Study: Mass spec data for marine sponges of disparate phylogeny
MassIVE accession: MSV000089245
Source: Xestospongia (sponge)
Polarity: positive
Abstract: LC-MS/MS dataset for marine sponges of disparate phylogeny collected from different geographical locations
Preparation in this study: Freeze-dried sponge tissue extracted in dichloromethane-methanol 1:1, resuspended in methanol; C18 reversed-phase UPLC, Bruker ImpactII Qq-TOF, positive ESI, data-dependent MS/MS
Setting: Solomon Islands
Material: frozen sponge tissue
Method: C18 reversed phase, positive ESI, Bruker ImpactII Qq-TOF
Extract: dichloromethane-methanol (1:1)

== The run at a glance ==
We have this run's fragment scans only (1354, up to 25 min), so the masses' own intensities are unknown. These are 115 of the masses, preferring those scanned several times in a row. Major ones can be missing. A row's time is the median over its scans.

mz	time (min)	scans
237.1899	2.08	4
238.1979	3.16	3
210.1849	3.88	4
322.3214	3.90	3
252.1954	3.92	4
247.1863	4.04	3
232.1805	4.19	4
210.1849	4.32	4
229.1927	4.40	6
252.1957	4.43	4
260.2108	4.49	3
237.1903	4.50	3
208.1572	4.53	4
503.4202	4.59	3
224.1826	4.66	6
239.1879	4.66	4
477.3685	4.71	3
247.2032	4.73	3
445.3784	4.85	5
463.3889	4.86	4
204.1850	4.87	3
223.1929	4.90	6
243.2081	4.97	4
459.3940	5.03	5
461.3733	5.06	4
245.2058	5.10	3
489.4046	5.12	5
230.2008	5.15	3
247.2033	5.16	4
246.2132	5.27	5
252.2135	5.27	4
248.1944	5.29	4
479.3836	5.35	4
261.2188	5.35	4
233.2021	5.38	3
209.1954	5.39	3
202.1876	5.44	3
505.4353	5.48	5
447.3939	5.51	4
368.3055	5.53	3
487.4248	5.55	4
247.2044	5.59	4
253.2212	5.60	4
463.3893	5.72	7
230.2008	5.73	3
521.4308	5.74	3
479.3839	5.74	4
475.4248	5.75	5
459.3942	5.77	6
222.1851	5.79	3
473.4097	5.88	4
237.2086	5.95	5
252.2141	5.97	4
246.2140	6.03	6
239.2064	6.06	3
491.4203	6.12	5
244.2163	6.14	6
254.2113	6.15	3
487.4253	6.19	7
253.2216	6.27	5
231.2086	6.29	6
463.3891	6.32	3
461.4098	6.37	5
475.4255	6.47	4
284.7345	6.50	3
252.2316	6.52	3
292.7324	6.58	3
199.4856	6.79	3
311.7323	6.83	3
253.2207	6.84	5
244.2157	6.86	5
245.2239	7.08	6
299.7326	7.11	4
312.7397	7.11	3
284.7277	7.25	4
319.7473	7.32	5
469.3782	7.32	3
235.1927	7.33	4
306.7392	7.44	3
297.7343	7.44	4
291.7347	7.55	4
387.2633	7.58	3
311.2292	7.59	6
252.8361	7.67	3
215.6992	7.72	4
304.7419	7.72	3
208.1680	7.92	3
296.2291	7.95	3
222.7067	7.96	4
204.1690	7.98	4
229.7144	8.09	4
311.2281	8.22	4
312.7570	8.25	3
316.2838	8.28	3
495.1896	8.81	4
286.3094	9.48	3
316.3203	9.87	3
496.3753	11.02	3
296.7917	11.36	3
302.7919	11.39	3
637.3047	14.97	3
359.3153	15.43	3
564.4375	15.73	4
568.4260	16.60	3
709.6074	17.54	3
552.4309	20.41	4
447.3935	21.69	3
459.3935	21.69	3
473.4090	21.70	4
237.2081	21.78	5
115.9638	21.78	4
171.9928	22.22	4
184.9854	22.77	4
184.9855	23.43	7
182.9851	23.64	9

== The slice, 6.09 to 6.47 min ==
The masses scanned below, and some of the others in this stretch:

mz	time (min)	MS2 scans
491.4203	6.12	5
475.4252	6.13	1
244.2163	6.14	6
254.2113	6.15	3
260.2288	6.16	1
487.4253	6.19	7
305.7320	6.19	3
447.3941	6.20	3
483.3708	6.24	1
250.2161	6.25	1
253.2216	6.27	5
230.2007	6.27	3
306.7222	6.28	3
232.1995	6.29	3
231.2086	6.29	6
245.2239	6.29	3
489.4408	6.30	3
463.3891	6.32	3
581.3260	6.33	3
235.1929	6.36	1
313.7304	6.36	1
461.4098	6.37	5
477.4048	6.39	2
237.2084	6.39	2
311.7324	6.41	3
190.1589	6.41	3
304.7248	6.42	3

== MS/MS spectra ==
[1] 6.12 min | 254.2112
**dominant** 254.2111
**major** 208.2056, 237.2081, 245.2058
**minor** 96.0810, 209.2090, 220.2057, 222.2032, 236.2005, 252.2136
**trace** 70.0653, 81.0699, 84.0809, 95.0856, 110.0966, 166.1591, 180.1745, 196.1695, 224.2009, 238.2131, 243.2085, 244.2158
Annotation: The ion is C15H28NO2+. Estimated probability 1.00.
Annotated peaks:
70.0653: C4H8N+
81.0699: C6H9+
84.0809: C5H10N+
95.0856: C7H11+
96.0810: C6H10N+
110.0966: C7H12N+
166.1591: C11H20N+
208.2056: C14H26N+
224.2009: C14H26NO+
236.2005: C15H26NO+
254.2111: C15H28NO2+ precursor

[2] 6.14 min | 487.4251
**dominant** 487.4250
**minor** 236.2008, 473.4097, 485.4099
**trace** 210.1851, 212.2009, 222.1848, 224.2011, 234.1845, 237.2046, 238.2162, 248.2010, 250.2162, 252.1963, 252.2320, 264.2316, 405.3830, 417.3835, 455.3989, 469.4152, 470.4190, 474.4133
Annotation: Ion C31H55N2O2+, likely [M+H]+ of C31H54N2O2; structure open. Estimated probability 0.90.
Annotated peaks:
210.1851: C13H24NO+
212.2009: C13H26NO+
222.1848: C14H24NO+
224.2011: C14H26NO+
234.1845: C15H24NO+
236.2008: C15H26NO+
238.2162: C15H28NO+
248.2010: C16H26NO+
250.2162: C16H28NO+
252.1963: C15H26NO2+
252.2320: C16H30NO+
264.2316: C17H30NO+
405.3830: C26H49N2O+
417.3835: C27H49N2O+
455.3989: C30H51N2O+
469.4152: C31H53N2O+
473.4097: C30H53N2O2+
487.4250: C31H55N2O2+ precursor

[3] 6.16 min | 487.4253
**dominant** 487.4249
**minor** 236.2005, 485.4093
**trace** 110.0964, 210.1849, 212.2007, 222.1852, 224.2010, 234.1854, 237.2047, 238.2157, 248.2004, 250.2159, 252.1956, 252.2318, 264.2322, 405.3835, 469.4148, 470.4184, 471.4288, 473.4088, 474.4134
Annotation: Ion C31H55N2O2+, likely [M+H]+ of C31H54N2O2; structure open. Estimated probability 0.91.
Annotated peaks:
110.0964: C7H12N+
210.1849: C13H24NO+
212.2007: C13H26NO+
222.1852: C14H24NO+
224.2010: C14H26NO+
234.1854: C15H24NO+
236.2005: C15H26NO+
238.2157: C15H28NO+
248.2004: C16H26NO+
250.2159: C16H28NO+
252.1956: C15H26NO2+
252.2318: C16H30NO+
264.2322: C17H30NO+
405.3835: C26H49N2O+
469.4148: C31H53N2O+
473.4088: C30H53N2O2+
487.4249: C31H55N2O2+ precursor

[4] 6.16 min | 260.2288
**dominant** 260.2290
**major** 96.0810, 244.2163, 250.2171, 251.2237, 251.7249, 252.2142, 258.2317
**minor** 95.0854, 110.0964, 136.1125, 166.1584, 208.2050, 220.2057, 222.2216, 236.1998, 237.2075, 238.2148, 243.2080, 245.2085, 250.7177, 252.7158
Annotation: Unknown.

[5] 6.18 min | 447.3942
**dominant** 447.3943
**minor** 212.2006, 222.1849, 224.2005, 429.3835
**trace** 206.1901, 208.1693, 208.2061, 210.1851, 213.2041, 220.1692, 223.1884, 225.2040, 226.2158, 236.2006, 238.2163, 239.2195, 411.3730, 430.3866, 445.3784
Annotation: The ion is C28H51N2O2+. Estimated probability 1.00.
Annotated peaks:
206.1901: C14H24N+
208.1693: C13H22NO+
210.1851: C13H24NO+
212.2006: C13H26NO+
220.1692: C14H22NO+
222.1849: C14H24NO+
224.2005: C14H26NO+
226.2158: C14H28NO+
236.2006: C15H26NO+
238.2163: C15H28NO+
429.3835: C28H49N2O+
447.3943: C28H51N2O2+ precursor

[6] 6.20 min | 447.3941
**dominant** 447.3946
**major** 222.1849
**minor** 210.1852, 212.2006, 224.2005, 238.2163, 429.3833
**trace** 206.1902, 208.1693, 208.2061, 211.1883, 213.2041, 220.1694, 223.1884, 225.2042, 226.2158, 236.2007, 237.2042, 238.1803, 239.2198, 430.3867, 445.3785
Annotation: The ion is C28H51N2O2+. Estimated probability 1.00.
Annotated peaks:
206.1902: C14H24N+
208.1693: C13H22NO+
208.2061: C14H26N+
210.1852: C13H24NO+
212.2006: C13H26NO+
220.1694: C14H22NO+
222.1849: C14H24NO+
224.2005: C14H26NO+
226.2158: C14H28NO+
236.2007: C15H26NO+
238.2163: C15H28NO+
429.3833: C28H49N2O+
447.3946: C28H51N2O2+ precursor

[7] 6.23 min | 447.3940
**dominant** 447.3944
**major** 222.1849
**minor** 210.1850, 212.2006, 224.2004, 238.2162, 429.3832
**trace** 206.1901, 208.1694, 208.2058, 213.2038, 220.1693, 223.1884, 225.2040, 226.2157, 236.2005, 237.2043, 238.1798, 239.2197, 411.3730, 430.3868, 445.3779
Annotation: The ion is C28H51N2O2+. Estimated probability 1.00.
Annotated peaks:
206.1901: C14H24N+
208.1694: C13H22NO+
210.1850: C13H24NO+
212.2006: C13H26NO+
220.1693: C14H22NO+
222.1849: C14H24NO+
224.2004: C14H26NO+
226.2157: C14H28NO+
236.2005: C15H26NO+
238.2162: C15H28NO+
429.3832: C28H49N2O+
447.3944: C28H51N2O2+ precursor

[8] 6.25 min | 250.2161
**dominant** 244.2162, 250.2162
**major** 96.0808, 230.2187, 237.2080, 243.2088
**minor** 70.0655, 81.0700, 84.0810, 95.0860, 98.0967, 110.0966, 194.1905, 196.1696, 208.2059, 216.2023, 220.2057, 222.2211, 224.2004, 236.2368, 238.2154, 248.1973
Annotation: Ion formula probably C16H28NO+. Some main peaks are unassigned, so the spectrum may be mixed.

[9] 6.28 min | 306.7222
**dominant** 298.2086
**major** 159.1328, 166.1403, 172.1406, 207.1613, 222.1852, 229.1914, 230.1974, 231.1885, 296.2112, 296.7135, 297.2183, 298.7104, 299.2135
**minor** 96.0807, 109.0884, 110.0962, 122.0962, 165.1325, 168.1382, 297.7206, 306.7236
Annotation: Fragments with one fitting formula: 96.0807 C6H10N+.

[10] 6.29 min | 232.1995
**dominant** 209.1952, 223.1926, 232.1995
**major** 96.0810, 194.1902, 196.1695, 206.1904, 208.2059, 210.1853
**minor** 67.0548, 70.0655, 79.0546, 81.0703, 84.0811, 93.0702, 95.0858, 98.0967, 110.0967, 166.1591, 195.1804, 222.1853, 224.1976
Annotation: No annotation.

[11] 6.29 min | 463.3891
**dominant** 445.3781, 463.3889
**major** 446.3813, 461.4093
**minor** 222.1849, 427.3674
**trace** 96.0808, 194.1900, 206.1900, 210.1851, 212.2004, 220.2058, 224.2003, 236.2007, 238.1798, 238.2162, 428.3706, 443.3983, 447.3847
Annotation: Ion C28H51N2O3+, likely [M+H]+ of C28H50N2O3; structure open. Estimated probability 0.96.
Annotated peaks:
206.1900: C14H24N+
222.1849: C14H24NO+
236.2007: C15H26NO+
427.3674: C28H47N2O+
445.3781: C28H49N2O2+
463.3889: C28H51N2O3+ precursor

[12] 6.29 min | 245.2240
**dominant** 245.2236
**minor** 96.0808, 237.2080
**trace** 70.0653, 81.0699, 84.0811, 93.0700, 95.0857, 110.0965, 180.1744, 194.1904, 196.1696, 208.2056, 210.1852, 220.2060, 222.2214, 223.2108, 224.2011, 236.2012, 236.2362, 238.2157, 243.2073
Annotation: Fragments with one fitting formula: 95.0857 C7H11+, 84.0811 C5H10N+, 81.0699 C6H9+, 70.0653 C4H8N+.

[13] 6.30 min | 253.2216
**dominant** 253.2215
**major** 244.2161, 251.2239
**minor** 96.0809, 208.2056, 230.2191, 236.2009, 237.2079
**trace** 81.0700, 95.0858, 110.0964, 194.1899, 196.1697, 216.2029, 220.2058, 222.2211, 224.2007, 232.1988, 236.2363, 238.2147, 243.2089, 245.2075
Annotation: No confident match or formula.

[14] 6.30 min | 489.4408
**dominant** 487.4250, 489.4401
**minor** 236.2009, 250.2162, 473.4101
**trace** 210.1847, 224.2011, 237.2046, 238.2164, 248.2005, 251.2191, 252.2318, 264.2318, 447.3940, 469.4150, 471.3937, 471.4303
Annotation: Ion C31H57N2O2+, likely [M+H]+ of C31H56N2O2; structure open.

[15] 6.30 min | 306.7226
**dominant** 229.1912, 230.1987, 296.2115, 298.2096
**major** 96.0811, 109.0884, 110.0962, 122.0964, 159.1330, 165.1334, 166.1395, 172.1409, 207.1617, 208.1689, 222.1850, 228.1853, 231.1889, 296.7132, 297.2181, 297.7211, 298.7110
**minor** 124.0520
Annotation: Fragments with one fitting formula: 96.0811 C6H10N+.

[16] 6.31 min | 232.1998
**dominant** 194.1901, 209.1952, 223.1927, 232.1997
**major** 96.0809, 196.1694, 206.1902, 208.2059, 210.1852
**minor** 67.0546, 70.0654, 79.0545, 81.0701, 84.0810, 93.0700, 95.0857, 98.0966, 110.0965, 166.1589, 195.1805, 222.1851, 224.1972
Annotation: Unknown.

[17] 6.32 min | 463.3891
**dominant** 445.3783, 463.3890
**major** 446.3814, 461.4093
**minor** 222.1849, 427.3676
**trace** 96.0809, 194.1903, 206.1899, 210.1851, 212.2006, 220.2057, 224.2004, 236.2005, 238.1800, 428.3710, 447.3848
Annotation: Ion C28H51N2O3+, likely [M+H]+ of C28H50N2O3; structure open. Estimated probability 0.96.
Annotated peaks:
206.1899: C14H24N+
222.1849: C14H24NO+
427.3676: C28H47N2O+
445.3783: C28H49N2O2+
463.3890: C28H51N2O3+ precursor

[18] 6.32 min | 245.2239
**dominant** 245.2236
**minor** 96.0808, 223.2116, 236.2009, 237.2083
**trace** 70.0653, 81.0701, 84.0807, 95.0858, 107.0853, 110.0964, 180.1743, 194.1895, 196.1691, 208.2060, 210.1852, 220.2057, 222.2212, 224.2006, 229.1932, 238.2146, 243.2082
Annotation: Fragments with one fitting formula: 95.0858 C7H11+, 84.0807 C5H10N+, 81.0701 C6H9+, 70.0653 C4H8N+.

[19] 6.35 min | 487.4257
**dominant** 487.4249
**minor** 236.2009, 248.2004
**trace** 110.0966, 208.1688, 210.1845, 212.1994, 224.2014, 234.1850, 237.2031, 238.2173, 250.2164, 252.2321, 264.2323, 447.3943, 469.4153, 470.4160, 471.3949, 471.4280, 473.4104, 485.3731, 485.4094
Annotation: Ion C31H55N2O2+, likely [M+H]+ of C31H54N2O2; structure open. Estimated probability 0.91.
Annotated peaks:
110.0966: C7H12N+
208.1688: C13H22NO+
210.1845: C13H24NO+
212.1994: C13H26NO+
224.2014: C14H26NO+
234.1850: C15H24NO+
236.2009: C15H26NO+
238.2173: C15H28NO+
248.2004: C16H26NO+
250.2164: C16H28NO+
252.2321: C16H30NO+
264.2323: C17H30NO+
447.3943: C28H51N2O2+
469.4153: C31H53N2O+
471.3949: C30H51N2O2+
473.4104: C30H53N2O2+
487.4249: C31H55N2O2+ precursor

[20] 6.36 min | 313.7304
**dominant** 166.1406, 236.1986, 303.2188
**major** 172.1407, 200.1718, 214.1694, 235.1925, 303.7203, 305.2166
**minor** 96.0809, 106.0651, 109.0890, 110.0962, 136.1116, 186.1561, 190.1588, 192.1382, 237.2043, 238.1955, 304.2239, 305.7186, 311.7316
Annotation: Fragments with one fitting formula: 110.0962 C7H12N+, 106.0651 C7H8N+, 96.0809 C6H10N+.

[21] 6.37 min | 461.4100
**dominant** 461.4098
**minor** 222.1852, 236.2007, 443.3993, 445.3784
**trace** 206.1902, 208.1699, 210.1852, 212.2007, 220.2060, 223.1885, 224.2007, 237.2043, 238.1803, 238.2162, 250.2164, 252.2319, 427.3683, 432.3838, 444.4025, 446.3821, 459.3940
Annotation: Ion formula probably C29H53N2O2+. Estimated probability 0.83.
Annotated peaks:
206.1902: C14H24N+
208.1699: C13H22NO+
210.1852: C13H24NO+
212.2007: C13H26NO+
220.2060: C15H26N+
222.1852: C14H24NO+
224.2007: C14H26NO+
236.2007: C15H26NO+
238.1803: C14H24NO2+
238.2162: C15H28NO+
250.2164: C16H28NO+
252.2319: C16H30NO+
427.3683: C28H47N2O+
432.3838: C28H50NO2+
443.3993: C29H51N2O+
445.3784: C28H49N2O2+
461.4098: C29H53N2O2+ precursor

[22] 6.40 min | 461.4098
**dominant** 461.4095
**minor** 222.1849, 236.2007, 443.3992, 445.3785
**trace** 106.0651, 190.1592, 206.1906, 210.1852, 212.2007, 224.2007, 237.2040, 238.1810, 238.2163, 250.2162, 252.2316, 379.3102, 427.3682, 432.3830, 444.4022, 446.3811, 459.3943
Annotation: Ion formula probably C29H53N2O2+. Estimated probability 0.83.
Annotated peaks:
106.0651: C7H8N+
190.1592: C13H20N+
206.1906: C14H24N+
210.1852: C13H24NO+
212.2007: C13H26NO+
222.1849: C14H24NO+
224.2007: C14H26NO+
236.2007: C15H26NO+
238.1810: C14H24NO2+
238.2163: C15H28NO+
250.2162: C16H28NO+
252.2316: C16H30NO+
427.3682: C28H47N2O+
432.3830: C28H50NO2+
443.3992: C29H51N2O+
445.3785: C28H49N2O2+
461.4095: C29H53N2O2+ precursor

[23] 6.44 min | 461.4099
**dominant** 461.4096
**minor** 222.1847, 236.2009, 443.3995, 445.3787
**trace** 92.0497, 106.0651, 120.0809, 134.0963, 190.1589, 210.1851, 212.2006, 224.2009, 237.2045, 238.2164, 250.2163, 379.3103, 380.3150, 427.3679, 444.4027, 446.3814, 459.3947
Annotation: Ion C29H53N2O2+, likely [M+H]+ of C29H52N2O2; structure open. Estimated probability 0.82.
Annotated peaks:
92.0497: C6H6N+
106.0651: C7H8N+
120.0809: C8H10N+
134.0963: C9H12N+
190.1589: C13H20N+
210.1851: C13H24NO+
212.2006: C13H26NO+
222.1847: C14H24NO+
224.2009: C14H26NO+
236.2009: C15H26NO+
238.2164: C15H28NO+
250.2163: C16H28NO+
427.3679: C28H47N2O+
443.3995: C29H51N2O+
445.3787: C28H49N2O2+
461.4096: C29H53N2O2+ precursor

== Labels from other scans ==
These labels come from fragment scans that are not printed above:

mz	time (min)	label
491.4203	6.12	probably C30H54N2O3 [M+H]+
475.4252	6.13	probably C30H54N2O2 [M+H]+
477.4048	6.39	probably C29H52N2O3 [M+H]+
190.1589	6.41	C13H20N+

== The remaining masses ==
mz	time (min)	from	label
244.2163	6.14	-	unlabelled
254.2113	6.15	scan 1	C15H28NO2+
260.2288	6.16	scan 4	unlabelled
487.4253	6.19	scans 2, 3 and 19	probably C31H54N2O2 [M+H]+
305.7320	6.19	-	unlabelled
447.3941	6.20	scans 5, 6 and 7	C28H51N2O2+
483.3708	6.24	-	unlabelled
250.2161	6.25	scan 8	tentatively C16H28NO+ (the spectrum may be mixed)
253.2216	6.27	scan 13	unlabelled
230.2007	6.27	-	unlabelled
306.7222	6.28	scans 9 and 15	unlabelled
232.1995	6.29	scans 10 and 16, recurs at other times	unlabelled (perhaps background, or a peak's tail)
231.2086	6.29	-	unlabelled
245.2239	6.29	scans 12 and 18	unlabelled
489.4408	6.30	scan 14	probably C31H56N2O2 [M+H]+
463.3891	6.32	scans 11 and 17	probably C28H50N2O3 [M+H]+
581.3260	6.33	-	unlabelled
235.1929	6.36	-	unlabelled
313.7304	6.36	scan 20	unlabelled
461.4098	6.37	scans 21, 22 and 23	probably C29H52N2O2 [M+H]+
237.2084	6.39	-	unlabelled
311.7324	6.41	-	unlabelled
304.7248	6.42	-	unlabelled